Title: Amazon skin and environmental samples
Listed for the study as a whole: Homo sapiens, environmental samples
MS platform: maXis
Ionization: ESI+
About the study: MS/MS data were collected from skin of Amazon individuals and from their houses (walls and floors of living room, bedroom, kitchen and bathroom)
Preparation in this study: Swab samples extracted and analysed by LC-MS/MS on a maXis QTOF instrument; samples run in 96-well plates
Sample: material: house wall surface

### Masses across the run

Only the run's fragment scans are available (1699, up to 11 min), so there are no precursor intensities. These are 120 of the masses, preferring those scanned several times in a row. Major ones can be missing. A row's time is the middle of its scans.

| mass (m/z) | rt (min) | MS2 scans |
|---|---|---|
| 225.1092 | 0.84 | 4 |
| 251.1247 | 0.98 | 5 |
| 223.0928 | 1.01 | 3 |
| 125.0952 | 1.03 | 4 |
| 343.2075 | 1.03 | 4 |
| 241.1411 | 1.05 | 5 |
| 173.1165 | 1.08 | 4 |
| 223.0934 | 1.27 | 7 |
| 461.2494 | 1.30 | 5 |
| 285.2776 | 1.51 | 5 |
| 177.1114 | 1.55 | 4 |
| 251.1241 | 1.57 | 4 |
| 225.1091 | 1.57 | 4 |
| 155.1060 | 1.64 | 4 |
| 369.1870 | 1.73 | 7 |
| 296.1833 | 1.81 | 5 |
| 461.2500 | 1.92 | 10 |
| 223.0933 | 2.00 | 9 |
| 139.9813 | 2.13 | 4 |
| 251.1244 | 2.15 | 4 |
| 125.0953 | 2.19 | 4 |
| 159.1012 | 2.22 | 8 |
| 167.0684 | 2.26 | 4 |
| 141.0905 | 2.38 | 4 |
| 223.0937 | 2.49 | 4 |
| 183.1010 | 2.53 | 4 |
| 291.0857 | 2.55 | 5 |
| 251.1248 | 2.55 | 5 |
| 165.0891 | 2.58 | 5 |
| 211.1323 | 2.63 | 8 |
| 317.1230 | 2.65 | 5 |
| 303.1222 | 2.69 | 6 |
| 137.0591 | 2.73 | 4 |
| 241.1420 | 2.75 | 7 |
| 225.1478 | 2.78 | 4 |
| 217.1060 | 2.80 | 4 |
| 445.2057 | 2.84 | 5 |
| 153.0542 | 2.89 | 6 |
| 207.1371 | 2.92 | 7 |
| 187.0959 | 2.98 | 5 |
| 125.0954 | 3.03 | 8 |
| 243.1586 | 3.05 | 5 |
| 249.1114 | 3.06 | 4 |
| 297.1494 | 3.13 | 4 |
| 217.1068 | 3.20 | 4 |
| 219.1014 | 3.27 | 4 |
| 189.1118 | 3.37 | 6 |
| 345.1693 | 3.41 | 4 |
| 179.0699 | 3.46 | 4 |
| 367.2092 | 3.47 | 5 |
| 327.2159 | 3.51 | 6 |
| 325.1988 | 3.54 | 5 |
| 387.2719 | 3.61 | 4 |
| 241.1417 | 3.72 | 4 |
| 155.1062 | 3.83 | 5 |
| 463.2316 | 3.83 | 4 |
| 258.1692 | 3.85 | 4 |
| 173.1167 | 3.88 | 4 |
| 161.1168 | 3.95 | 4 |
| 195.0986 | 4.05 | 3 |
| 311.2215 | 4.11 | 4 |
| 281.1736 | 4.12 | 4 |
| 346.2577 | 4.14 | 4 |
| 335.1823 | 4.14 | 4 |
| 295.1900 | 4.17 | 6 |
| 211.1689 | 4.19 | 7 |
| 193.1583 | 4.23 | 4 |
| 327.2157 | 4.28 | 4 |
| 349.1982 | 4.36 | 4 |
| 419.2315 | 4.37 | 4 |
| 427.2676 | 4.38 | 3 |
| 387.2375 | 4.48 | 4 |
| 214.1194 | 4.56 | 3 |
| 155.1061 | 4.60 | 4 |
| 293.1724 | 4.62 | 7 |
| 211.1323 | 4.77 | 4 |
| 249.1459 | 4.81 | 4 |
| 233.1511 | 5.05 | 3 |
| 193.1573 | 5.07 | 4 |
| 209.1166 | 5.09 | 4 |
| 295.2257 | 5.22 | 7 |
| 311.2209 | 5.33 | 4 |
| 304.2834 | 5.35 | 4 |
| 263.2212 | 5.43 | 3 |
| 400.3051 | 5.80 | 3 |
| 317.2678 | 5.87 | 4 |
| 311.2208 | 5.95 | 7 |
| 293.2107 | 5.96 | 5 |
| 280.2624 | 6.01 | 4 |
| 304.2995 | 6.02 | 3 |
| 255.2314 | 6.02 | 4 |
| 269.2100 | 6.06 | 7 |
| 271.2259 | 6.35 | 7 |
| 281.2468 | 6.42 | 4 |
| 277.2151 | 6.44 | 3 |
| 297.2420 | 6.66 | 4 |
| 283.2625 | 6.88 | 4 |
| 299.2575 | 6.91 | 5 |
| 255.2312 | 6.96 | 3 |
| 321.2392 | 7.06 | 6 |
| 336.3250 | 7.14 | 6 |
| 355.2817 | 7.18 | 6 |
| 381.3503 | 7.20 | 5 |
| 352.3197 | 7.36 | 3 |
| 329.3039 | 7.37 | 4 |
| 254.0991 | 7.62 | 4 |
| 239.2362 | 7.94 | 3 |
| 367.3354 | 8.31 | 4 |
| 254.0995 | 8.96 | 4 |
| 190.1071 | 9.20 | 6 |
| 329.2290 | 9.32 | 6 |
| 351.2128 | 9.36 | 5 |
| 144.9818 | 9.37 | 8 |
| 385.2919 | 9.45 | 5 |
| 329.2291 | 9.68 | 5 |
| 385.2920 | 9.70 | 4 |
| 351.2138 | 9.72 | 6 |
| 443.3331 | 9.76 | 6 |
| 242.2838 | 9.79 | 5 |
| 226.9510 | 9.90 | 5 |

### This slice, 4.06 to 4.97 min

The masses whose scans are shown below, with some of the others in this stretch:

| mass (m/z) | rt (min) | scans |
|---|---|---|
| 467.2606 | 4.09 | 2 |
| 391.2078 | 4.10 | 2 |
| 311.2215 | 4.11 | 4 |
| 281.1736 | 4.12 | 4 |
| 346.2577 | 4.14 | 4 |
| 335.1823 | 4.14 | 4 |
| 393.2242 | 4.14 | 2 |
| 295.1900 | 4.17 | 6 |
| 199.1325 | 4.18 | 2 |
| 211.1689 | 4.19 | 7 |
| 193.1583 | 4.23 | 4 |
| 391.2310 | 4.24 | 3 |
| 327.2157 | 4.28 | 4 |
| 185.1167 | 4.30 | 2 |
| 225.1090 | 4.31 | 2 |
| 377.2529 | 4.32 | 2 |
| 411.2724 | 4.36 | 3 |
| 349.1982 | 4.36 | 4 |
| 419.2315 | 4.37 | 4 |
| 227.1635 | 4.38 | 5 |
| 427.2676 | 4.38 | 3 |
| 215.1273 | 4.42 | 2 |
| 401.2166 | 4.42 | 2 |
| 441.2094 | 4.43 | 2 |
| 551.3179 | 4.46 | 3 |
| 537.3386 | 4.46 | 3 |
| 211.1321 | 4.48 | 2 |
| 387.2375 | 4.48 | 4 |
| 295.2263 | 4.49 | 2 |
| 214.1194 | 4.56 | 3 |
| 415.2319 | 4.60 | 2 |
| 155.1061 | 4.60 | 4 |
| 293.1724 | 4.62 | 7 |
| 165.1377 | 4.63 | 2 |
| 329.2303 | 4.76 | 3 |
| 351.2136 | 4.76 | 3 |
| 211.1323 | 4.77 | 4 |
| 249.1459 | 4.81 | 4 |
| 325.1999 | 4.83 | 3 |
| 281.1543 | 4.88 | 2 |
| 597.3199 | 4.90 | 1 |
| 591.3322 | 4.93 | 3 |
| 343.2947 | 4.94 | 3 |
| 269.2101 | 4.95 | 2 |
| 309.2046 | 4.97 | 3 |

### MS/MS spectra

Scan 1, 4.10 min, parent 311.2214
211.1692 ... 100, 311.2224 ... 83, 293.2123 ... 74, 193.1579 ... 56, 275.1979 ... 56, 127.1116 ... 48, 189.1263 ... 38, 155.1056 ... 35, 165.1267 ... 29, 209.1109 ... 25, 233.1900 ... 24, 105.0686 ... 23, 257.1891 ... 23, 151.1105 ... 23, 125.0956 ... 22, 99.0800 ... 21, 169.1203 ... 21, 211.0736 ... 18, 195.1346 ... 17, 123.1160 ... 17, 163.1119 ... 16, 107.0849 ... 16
The ion is C18H31O4+. Confidence 0.99.
Peak assignments:
  311.2224 C18H31O4+ precursor
  293.2123 C18H29O3+ loss of H2O
  257.1891 C18H25O+ loss of 3 H2O
  233.1900 C16H25O+ loss of C2H6O3
  211.1692 C13H23O2+
  193.1579 C13H21O+
  165.1267 C11H17O+
  163.1119 C11H15O+
  155.1056 C9H15O2+
  127.1116 C8H15O+
  125.0956 C8H13O+
  123.1160 C9H15+
  107.0849 C8H11+
  99.0800 C6H11O+

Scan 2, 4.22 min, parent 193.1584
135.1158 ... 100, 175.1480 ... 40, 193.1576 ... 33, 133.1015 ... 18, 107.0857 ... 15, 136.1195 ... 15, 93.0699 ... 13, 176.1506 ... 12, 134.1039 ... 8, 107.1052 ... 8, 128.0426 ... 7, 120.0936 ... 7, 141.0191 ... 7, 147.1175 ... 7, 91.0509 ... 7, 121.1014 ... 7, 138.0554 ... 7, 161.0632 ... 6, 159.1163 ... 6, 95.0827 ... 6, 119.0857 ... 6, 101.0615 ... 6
The ion is C13H21O+. Confidence 0.98.
Candidates for C13H20O [M+H]+, with the chance of each:
  0.44 Ionone, CC(=O)C=CC1C(C)=CCCC1(C)C
  0.05 1-(3-methyl-6-prop-1-en-2-ylcyclohex-2-en-1-yl)propan-2-one, C=C(C)C1CCC(C)=CC1CC(C)=O
  0.51 other
Peak assignments:
  193.1576 C13H21O+ precursor
  175.1480 C13H19+ loss of H2O
  159.1163 C12H15+
  147.1175 C11H15+ loss of C2H6O
  135.1158 C10H15+ loss of C3H6O
  133.1015 C10H13+ loss of C3H8O
  121.1014 C9H13+ loss of C4H8O
  119.0857 C9H11+ loss of C4H10O
  107.0857 C8H11+ loss of C5H10O
  93.0699 C7H9+

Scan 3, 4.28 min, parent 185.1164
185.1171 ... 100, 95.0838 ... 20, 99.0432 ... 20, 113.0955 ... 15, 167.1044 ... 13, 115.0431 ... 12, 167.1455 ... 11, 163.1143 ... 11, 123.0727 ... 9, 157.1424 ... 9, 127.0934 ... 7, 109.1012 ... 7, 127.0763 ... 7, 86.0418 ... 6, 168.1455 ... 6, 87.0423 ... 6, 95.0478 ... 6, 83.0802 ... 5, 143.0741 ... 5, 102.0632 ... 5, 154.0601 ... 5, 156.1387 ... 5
Ion formula probably C10H17O3+.

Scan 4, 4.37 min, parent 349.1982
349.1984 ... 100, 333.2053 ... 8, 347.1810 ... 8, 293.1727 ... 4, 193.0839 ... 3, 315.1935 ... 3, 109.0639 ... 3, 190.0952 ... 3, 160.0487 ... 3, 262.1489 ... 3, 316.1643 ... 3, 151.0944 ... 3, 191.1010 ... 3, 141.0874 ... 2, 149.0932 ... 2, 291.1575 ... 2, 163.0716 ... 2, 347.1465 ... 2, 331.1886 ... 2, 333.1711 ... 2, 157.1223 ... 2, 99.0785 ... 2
Ion formula probably C18H30NaO5+. Another ion of the same compound would help confirm this.

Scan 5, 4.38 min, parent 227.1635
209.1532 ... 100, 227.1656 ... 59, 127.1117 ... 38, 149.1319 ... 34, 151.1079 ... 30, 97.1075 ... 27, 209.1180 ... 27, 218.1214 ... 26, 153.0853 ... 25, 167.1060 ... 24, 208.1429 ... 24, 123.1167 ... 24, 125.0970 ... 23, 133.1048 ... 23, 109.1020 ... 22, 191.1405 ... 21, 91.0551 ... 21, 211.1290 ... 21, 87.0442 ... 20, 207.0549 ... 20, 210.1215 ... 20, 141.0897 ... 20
Ion formula probably C13H23O3+.

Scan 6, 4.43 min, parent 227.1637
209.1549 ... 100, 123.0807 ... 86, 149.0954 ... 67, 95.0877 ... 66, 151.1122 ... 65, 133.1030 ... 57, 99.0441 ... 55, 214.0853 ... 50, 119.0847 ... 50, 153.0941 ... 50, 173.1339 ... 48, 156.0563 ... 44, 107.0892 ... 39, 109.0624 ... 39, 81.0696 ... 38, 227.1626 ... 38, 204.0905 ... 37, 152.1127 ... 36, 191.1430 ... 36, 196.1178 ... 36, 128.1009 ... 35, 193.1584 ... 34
The ion is C13H23O3+.

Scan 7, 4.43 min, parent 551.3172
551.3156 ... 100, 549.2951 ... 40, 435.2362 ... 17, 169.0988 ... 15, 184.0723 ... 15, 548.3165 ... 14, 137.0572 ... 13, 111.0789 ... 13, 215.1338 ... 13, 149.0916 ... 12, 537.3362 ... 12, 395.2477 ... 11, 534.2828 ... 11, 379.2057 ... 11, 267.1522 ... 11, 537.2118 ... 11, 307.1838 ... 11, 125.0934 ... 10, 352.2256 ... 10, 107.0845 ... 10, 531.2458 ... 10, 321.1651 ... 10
Fragments with one fitting formula: 149.0916 C5H13N2O3+. No formula scored well. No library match.

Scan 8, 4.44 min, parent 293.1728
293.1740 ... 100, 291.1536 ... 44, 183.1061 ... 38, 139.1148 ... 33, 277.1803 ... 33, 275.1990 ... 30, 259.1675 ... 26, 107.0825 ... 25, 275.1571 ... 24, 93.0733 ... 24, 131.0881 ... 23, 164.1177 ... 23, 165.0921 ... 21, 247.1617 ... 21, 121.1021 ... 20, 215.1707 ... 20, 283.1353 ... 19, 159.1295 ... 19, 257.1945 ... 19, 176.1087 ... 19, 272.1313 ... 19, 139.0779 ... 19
Ion formula probably C15H26NaO4+. This scan alone may not settle the call. Some main peaks are unassigned, so the spectrum may be mixed.

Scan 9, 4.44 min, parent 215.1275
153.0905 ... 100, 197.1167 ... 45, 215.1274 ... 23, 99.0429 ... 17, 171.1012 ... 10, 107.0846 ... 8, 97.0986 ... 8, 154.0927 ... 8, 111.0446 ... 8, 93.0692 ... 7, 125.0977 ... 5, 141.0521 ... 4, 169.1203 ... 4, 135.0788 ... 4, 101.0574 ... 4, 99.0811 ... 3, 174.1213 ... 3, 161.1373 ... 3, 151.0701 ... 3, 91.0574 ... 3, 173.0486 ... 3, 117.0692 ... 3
Ion C11H19O4+, likely [M+H]+ of C11H18O4; structure open. Confidence 0.85.
Peak assignments:
  215.1274 C11H19O4+ precursor
  197.1167 C11H17O3+ loss of H2O
  171.1012 C9H15O3+ loss of C2H4O
  153.0905 C9H13O2+ loss of C2H6O2
  111.0446 C6H7O2+
  107.0846 C8H11+
  93.0692 C7H9+

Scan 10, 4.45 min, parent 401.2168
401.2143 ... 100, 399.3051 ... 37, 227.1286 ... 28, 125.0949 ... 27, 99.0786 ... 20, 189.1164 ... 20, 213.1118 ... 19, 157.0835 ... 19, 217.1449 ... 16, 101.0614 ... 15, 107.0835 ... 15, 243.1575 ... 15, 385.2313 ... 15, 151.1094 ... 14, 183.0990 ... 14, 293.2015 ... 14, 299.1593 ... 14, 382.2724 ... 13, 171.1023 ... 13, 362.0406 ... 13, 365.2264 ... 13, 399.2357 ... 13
Ion formula probably C20H33O8+. This scan alone may not settle the call.

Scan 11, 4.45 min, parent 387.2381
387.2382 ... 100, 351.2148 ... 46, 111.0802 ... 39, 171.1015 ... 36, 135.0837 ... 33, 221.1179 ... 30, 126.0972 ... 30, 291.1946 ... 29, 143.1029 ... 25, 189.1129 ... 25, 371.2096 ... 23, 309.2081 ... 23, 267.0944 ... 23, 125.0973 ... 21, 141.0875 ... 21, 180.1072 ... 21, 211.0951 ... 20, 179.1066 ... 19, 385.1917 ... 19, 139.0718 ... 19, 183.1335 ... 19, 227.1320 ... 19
Ion formula probably C20H35O7+.

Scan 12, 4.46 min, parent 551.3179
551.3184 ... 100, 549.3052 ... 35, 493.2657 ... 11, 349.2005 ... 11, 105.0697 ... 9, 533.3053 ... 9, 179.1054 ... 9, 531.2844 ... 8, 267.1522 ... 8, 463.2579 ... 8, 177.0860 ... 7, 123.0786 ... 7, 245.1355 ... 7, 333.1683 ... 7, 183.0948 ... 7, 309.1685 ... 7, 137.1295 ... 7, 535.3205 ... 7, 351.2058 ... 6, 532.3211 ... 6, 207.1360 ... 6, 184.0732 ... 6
Mass differences fit H2O to 533.3053. Fragments with one fitting formula: 105.0697 C8H9+. No formula scored well. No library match.

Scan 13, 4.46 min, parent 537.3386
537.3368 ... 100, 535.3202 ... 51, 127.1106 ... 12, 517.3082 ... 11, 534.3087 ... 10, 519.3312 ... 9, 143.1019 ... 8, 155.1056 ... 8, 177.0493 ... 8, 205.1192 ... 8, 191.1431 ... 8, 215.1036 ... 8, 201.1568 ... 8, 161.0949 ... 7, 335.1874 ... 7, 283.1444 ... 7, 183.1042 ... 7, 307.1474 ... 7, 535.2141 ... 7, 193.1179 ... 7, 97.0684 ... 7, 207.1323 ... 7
No formula scored well. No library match.

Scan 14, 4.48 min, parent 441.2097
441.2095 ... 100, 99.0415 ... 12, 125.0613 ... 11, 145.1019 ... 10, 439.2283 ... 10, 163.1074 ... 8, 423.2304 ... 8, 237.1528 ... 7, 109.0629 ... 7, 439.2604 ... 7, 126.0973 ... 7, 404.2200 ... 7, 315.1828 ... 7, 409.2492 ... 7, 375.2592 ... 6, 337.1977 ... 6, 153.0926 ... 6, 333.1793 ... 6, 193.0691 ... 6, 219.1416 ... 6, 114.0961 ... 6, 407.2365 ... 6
Ion formula probably C20H34NaO9+. Another ion of the same compound would help confirm this.

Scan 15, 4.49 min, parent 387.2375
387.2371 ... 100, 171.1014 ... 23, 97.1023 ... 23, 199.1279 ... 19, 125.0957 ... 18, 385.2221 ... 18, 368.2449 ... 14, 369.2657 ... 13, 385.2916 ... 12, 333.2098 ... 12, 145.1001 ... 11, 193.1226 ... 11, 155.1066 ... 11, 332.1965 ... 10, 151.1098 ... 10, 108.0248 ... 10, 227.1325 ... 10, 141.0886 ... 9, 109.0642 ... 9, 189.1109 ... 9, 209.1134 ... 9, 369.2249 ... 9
Ion formula probably C20H35O7+. This scan alone may not settle the call.

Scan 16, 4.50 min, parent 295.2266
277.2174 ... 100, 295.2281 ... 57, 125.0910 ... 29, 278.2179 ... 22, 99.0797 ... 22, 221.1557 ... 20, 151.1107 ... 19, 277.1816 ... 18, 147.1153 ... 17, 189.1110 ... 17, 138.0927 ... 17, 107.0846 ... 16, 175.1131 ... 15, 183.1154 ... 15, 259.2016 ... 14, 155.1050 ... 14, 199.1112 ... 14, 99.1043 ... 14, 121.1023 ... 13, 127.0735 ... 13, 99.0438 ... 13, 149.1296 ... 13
The ion is C18H31O3+.

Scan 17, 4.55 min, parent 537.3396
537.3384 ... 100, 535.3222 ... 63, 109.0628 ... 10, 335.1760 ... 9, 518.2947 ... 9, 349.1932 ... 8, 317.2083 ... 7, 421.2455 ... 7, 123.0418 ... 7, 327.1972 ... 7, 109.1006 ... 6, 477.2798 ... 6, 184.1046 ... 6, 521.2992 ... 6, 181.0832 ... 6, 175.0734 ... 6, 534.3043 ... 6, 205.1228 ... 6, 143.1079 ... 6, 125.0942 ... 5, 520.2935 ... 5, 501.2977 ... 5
Fragments with one fitting formula: 109.1006 C8H13+. No formula scored well. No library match.

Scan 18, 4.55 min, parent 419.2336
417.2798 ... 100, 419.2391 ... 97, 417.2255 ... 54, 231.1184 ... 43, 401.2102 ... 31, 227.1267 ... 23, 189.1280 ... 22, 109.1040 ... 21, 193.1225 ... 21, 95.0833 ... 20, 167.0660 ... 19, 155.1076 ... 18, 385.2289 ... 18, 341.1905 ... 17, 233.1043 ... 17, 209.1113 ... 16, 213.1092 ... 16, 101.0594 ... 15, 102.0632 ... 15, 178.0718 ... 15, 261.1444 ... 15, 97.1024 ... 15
Fragments with one fitting formula: 155.1076 C9H15O2+. No formula scored well. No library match.

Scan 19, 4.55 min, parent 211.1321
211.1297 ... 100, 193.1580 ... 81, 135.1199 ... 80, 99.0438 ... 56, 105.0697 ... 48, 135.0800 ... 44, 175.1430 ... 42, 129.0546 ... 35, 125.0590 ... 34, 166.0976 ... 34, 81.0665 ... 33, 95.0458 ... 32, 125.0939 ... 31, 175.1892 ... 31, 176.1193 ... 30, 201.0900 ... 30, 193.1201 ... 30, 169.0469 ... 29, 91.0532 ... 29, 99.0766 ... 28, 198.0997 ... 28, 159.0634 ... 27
Fragments with one fitting formula: 105.0697 C8H9+. No formula scored well. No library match.

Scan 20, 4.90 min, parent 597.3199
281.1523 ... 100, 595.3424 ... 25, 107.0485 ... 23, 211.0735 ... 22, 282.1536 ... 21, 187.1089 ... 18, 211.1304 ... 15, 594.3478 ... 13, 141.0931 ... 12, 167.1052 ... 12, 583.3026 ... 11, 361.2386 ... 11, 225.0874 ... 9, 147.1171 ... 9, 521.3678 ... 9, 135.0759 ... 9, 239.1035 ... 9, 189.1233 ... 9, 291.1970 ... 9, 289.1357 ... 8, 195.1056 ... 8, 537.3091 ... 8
Ion formula probably C38H45O6+. This scan alone may not settle the call. Confidence 0.70.
Peak assignments:
  583.3026 C37H43O6+ loss of CH2
  361.2386 C22H33O4+
  291.1970 C18H27O3+
  281.1523 C19H21O2+
  147.1171 C11H15+
  107.0485 C7H7O+

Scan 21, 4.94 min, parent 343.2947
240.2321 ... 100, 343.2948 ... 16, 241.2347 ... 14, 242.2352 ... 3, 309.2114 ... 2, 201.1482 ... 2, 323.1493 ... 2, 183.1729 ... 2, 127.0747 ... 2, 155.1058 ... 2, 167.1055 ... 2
The ion is C19H39N2O3+. Confidence 1.00.
Peak assignments:
  343.2948 C19H39N2O3+ precursor
  240.2321 C15H30NO+

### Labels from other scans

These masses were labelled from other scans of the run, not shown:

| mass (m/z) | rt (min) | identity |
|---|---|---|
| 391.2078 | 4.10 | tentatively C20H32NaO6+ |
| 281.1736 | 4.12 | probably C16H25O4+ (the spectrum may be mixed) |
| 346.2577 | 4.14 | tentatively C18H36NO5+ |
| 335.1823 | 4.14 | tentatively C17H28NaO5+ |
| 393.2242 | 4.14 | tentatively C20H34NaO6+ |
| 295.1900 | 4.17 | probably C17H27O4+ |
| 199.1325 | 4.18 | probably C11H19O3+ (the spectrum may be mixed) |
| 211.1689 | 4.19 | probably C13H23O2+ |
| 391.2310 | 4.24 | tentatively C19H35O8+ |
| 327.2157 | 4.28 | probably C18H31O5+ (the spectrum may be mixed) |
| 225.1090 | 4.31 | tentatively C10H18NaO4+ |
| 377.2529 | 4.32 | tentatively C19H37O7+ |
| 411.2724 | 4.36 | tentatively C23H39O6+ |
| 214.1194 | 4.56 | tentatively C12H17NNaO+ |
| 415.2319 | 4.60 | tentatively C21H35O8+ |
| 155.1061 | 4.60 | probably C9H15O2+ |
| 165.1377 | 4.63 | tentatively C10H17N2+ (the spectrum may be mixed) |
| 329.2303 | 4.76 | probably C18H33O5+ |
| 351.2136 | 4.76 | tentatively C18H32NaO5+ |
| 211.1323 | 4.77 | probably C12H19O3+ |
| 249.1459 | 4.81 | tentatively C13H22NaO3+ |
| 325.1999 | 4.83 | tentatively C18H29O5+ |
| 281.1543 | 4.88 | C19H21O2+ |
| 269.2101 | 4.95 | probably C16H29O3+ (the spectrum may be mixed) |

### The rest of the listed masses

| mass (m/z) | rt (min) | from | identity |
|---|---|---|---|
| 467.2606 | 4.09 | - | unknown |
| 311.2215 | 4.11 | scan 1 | C18H31O4+ |
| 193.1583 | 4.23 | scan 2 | C13H21O+ |
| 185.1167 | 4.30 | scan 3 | tentatively C10H17O3+ |
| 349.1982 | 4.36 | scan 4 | tentatively C18H30NaO5+ |
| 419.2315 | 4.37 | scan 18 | unknown |
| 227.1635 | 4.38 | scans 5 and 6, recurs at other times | tentatively C13H23O3+ (perhaps background, or a peak's tail) |
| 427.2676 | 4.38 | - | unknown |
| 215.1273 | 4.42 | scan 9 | probably C11H18O4 [M+H]+ |
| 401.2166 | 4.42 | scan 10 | tentatively C20H33O8+ |
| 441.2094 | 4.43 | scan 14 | tentatively C20H34NaO9+ |
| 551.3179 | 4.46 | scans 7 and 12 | unknown |
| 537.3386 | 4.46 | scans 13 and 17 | unknown |
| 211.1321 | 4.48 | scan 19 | unknown |
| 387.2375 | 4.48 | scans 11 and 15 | tentatively C20H35O7+ |
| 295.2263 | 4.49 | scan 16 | probably C18H31O3+ |
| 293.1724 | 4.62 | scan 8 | tentatively C15H26NaO4+ (the spectrum may be mixed) |
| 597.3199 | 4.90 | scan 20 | tentatively C38H45O6+ |
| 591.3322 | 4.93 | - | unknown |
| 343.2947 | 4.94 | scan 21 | C19H39N2O3+ |
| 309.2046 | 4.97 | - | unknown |